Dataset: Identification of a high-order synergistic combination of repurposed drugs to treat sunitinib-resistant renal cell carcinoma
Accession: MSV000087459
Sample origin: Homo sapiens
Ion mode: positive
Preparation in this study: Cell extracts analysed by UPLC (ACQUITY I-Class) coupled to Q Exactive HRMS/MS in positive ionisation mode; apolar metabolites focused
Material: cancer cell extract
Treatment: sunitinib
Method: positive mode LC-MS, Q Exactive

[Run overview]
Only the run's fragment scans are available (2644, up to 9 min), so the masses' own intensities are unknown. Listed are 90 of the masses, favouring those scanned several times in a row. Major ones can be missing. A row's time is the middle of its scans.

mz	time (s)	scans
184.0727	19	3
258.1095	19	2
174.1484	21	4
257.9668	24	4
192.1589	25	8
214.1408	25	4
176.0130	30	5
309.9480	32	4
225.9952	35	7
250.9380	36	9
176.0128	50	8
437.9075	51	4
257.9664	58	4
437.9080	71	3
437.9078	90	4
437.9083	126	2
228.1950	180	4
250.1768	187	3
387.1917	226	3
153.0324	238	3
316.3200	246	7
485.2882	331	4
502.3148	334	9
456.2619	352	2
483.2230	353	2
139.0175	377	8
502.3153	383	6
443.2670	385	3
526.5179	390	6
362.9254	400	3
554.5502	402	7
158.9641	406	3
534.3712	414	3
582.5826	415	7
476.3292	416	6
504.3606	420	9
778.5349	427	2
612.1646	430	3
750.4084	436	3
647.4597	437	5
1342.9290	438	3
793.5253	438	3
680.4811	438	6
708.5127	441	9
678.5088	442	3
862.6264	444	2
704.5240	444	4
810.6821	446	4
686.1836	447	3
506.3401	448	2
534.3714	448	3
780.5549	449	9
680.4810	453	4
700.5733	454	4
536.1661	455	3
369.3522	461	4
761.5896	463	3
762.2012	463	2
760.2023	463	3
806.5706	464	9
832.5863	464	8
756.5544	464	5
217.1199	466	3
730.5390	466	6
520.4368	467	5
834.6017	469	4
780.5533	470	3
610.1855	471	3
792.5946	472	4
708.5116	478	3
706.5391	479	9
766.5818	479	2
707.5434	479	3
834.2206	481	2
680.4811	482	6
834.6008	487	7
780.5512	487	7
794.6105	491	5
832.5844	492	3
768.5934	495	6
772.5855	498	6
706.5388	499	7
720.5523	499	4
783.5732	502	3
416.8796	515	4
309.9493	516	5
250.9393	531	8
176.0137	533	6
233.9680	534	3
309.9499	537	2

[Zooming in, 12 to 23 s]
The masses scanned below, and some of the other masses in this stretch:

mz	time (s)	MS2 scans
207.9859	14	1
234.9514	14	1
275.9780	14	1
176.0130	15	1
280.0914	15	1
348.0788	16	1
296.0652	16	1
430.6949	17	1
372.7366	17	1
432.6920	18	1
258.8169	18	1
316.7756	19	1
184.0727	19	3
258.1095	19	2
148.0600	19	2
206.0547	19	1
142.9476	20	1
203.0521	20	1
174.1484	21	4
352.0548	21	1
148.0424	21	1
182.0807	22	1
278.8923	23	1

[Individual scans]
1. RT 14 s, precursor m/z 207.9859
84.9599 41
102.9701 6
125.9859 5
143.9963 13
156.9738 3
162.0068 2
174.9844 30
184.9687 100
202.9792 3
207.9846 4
Likely inorganic or metal-containing ion. Estimated probability 0.80.

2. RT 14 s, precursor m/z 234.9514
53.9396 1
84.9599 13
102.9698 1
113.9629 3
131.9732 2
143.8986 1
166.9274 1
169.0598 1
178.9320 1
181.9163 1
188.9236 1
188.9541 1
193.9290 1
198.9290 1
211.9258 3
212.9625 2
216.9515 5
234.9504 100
Likely inorganic or metal-containing ion. Estimated probability 0.80.

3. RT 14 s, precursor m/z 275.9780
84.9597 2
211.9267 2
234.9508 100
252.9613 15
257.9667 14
Likely inorganic or metal-containing ion. Estimated probability 0.80.

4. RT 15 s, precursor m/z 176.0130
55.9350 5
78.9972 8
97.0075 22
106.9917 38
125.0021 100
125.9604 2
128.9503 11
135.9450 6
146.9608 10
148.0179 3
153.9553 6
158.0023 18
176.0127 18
Likely calcium adduct ion: CaC6H6N3O+. This scan alone may not settle the call. Estimated probability 0.77.

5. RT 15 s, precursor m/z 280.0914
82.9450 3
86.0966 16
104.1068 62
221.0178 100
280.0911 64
C8H20NO6P, seen as [M+Na]+; assigned to Glycero-3-phosphocholine, C[N+](C)(C)CCOP(=O)([O-])OCC(O)CO. Estimated probability 0.98.
Fragment ions: 280.0911 = C8H20NNaO6P+ precursor; 221.0178 = C5H11NaO6P+ (*CCOP(=O)([O-])OCC(O)CO); 104.1068 = C5H14NO+ choline; 86.0966 = C5H12N+
Candidates for C8H20NO6P [M+Na]+, with the chance of each: Glycero-3-phosphocholine, C[N+](C)(C)CCOP(=O)([O-])OCC(O)CO 0.98; none of these 0.02

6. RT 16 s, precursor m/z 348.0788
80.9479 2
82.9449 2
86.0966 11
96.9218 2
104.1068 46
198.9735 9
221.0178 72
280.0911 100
By mass alone: 104.1068 C5H14NO+, 86.0966 C5H12N+. Formula: undetermined. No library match.

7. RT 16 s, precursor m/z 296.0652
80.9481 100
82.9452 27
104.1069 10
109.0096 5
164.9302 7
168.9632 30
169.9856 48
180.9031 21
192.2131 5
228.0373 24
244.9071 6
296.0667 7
Appears at about the same time as scan 5, and together they fit one molecule, C8H20NO6P, as [M+Na]+ there and [M+K]+ here. So this ion is probably C8H20KNO6P+.

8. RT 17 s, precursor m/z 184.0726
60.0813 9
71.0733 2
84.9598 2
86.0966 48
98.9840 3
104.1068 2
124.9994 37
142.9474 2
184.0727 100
Ion formula C5H15NO4P+; adduct and structure open. May be an in-source fragment. Estimated probability 1.00.
Fragment ions: 184.0727 = C5H15NO4P+ precursor; 124.9994 = C2H6O4P+ (C3H9N lost); 98.9840 = H4O4P+ (C5H11N lost); 86.0966 = C5H12N+ (H3PO4 lost); 60.0813 = C3H10N+

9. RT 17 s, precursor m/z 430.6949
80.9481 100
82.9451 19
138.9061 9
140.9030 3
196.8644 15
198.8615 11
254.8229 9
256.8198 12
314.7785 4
Likely inorganic or metal-containing ion. Estimated probability 0.80.

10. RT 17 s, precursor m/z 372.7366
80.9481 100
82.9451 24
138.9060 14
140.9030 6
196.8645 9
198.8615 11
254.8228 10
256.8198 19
Likely inorganic or metal-containing ion. Estimated probability 0.80.

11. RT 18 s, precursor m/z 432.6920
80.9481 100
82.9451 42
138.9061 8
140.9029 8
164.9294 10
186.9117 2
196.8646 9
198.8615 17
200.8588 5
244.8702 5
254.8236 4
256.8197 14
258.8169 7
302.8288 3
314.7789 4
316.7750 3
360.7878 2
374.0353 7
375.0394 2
Likely inorganic or metal-containing ion. Estimated probability 0.80.

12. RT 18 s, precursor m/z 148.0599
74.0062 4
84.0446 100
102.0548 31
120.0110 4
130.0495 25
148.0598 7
Neutral formula C5H9NO4 ([M+H]+); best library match glutamic acid, SMILES NC(CCC(=O)O)C(=O)O. Compound class: Organic acids and derivatives > Carboxylic acids and derivatives.
Fragment ions: 148.0598 = C5H10NO4+ precursor; 130.0495 = C5H8NO3+ (H2O lost); 102.0548 = C4H8NO2+ (CH2O2 lost); 84.0446 = C4H6NO+ (CH2O2 + H2O lost)

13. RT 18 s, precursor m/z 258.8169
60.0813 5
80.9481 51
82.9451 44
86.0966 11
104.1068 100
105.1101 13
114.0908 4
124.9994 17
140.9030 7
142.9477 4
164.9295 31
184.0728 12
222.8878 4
Likely inorganic or metal-containing ion. This scan alone may not settle the call. Estimated probability 0.78.

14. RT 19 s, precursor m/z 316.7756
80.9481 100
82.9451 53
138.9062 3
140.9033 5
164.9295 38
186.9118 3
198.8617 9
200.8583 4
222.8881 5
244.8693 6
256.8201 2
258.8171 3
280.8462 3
Likely inorganic or metal-containing ion. Estimated probability 0.80.

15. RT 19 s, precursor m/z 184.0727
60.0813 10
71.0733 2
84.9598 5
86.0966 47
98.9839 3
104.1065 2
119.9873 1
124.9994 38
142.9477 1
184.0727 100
Ion formula C5H15NO4P+; adduct and structure open. May be an in-source fragment. Estimated probability 1.00.
Fragment ions: 184.0727 = C5H15NO4P+ precursor; 124.9994 = C2H6O4P+ (C3H9N lost); 98.9839 = H4O4P+ (C5H11N lost); 86.0966 = C5H12N+ (H3PO4 lost); 60.0813 = C3H10N+

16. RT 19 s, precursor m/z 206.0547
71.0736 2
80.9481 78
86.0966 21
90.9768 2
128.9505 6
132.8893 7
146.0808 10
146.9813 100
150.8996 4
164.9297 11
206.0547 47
Likely Phosphocholine, C[N+](C)(C)CCOP(=O)([O-])O (C5H14NO4P, [M+Na]+). Estimated probability 0.72. Class: Organic phosphoric acids and derivatives.
Fragment ions: 206.0547 = C5H14NNaO4P+ precursor; 146.9813 = C2H5NaO4P+ (C3H9N lost); 86.0966 = C5H12N+
Candidates for C5H14NO4P [M+Na]+, with the chance of each: Phosphocholine, C[N+](C)(C)CCOP(=O)([O-])O 0.72; none of these 0.28

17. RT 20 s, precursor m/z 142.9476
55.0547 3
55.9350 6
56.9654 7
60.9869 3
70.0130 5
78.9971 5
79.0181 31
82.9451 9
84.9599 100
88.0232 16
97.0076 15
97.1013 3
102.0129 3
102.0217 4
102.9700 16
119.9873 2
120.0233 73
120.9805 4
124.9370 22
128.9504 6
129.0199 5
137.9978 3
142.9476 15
Precursor loses H2O to 124.9370. Formula: undetermined. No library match.

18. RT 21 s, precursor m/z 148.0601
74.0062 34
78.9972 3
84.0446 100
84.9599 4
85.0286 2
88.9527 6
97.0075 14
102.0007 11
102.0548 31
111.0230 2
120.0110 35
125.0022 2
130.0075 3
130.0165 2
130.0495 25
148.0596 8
Likely glutamic acid, NC(CCC(=O)O)C(=O)O (C5H9NO4, [M+H]+). Estimated probability 0.80. Class: Carboxylic acids and derivatives.
Fragment ions: 148.0596 = C5H10NO4+ precursor; 130.0495 = C5H8NO3+ (H2O lost); 102.0548 = C4H8NO2+ (CH2O2 lost); 84.0446 = C4H6NO+ (CH2O2 + H2O lost)
Candidates for C5H9NO4 [M+H]+, with the chance of each: glutamic acid, NC(CCC(=O)O)C(=O)O 0.80; 2-hydroxyglutaramic acid, NC(=O)CCC(O)C(=O)O 0.04; none of these 0.16

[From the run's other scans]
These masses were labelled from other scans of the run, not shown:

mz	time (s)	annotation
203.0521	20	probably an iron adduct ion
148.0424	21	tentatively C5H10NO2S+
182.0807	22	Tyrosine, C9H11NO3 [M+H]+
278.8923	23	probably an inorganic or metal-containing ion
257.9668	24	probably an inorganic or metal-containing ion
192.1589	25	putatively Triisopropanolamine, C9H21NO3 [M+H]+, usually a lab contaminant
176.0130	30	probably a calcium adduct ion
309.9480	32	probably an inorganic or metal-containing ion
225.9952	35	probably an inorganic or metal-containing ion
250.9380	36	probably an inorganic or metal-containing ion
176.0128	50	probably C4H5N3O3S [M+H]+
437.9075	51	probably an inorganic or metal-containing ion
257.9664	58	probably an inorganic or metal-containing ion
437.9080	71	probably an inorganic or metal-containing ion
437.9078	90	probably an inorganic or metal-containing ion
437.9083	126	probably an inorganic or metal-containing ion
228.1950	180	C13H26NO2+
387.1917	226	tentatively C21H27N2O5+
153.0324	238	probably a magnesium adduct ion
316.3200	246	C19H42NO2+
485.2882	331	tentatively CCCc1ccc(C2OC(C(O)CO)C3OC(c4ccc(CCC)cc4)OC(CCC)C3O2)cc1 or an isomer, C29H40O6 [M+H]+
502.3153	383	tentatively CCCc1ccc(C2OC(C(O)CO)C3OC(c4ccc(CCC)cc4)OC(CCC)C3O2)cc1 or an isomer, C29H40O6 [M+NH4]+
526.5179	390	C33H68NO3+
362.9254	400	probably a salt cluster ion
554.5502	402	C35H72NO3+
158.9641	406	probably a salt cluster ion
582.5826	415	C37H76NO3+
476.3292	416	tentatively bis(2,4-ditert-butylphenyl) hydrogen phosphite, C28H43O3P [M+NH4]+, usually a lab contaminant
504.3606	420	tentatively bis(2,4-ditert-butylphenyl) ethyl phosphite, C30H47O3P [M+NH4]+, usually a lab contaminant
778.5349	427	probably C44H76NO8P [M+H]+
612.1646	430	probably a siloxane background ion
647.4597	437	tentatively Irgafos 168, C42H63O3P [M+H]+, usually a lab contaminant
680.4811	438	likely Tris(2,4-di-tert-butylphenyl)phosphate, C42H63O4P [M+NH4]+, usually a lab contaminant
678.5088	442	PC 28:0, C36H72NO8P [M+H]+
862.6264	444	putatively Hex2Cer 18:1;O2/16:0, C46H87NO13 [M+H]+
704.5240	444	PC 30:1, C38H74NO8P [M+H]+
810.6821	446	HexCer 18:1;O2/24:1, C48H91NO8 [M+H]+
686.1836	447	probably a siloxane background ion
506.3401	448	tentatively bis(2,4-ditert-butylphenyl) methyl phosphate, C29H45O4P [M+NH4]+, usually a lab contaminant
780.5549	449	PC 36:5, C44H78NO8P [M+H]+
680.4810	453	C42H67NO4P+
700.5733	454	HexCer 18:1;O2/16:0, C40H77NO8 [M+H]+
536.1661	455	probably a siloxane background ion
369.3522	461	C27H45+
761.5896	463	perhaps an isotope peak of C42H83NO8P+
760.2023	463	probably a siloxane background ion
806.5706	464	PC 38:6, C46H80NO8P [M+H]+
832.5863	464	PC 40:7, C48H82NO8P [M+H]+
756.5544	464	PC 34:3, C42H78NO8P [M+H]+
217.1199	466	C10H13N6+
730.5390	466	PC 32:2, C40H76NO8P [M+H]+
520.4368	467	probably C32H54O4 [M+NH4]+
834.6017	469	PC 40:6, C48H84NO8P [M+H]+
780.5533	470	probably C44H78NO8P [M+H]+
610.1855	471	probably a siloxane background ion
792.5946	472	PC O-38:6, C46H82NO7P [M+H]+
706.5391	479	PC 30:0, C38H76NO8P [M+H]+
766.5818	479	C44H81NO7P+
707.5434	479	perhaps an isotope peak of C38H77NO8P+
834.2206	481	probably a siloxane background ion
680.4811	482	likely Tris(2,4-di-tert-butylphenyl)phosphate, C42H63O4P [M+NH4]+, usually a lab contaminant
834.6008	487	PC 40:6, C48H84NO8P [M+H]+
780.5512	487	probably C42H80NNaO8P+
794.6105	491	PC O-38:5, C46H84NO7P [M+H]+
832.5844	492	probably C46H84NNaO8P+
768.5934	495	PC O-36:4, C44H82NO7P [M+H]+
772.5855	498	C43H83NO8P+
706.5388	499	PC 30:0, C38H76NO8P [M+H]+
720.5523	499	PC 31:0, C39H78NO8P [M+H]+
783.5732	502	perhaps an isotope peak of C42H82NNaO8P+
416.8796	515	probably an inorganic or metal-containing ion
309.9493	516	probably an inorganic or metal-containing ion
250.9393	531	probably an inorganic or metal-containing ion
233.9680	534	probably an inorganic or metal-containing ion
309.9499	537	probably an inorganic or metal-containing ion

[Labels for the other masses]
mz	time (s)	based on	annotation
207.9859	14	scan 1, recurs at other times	probably an inorganic or metal-containing ion (perhaps background, or a peak's tail)
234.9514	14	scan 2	probably an inorganic or metal-containing ion
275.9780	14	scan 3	probably an inorganic or metal-containing ion
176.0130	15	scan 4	probably a calcium adduct ion
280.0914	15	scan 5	Glycero-3-phosphocholine, C8H20NO6P [M+Na]+
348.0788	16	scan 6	unassigned
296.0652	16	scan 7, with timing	probably [M+K]+ of the molecule that gives 280.0914 (Glycero-3-phosphocholine)
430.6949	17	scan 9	probably an inorganic or metal-containing ion
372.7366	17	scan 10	probably an inorganic or metal-containing ion
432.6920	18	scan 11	probably an inorganic or metal-containing ion
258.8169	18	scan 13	probably an inorganic or metal-containing ion
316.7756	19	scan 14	probably an inorganic or metal-containing ion
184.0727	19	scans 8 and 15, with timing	probably [M+H]+ of the molecule that gives 206.0547 (likely Phosphocholine)
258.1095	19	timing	probably [M+H]+ of the molecule that gives 280.0914 (Glycero-3-phosphocholine)
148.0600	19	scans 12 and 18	putatively glutamic acid, C5H9NO4 [M+H]+
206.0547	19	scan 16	likely Phosphocholine, C5H14NO4P [M+Na]+
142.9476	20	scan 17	unassigned
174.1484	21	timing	probably [M+H-H2O]+ of the molecule that gives 192.1589 (putatively Triisopropanolamine), usually a lab contaminant
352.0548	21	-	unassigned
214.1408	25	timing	probably [M+Na]+ of the molecule that gives 192.1589 (putatively Triisopropanolamine), usually a lab contaminant
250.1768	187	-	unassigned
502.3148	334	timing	probably [M+NH4]+ of the molecule that gives 485.2882 (C29H40O6)
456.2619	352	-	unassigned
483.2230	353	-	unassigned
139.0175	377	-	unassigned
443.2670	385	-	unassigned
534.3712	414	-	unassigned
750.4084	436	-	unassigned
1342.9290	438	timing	probably [2M+NH4]+ of the molecule that gives 680.4811 (likely Tris(2,4-di-tert-butylphenyl)phosphate), usually a lab contaminant
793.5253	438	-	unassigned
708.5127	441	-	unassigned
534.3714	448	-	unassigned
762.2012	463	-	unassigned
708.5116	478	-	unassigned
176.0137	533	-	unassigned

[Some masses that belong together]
- At 15 s, 3 masses probably come from one molecule, Glycero-3-phosphocholine (C8H20NO6P): 280.0914 [M+Na]+, 258.1095 [M+H]+ and 296.0652 [M+K]+.
- At 19 s, 2 masses probably come from one molecule, likely Phosphocholine (C5H14NO4P): 206.0547 [M+Na]+ and 184.0727 [M+H]+.
- At 25 s, 3 masses probably come from one molecule, putatively Triisopropanolamine (C9H21NO3), usually a lab contaminant: 192.1589 [M+H]+, 214.1408 [M+Na]+ and 174.1484 [M+H-H2O]+.
- At 331 s, 2 masses probably come from one molecule, tentatively CCCc1ccc(C2OC(C(O)CO)C3OC(c4ccc(CCC)cc4)OC(CCC)C3O2)cc1 or an isomer (C29H40O6): 485.2882 [M+H]+ and 502.3148 [M+NH4]+.
- At 438 s, 2 masses probably come from one molecule, likely Tris(2,4-di-tert-butylphenyl)phosphate (C42H63O4P), usually a lab contaminant: 680.4811 [M+NH4]+ and 1342.9290 [2M+NH4]+.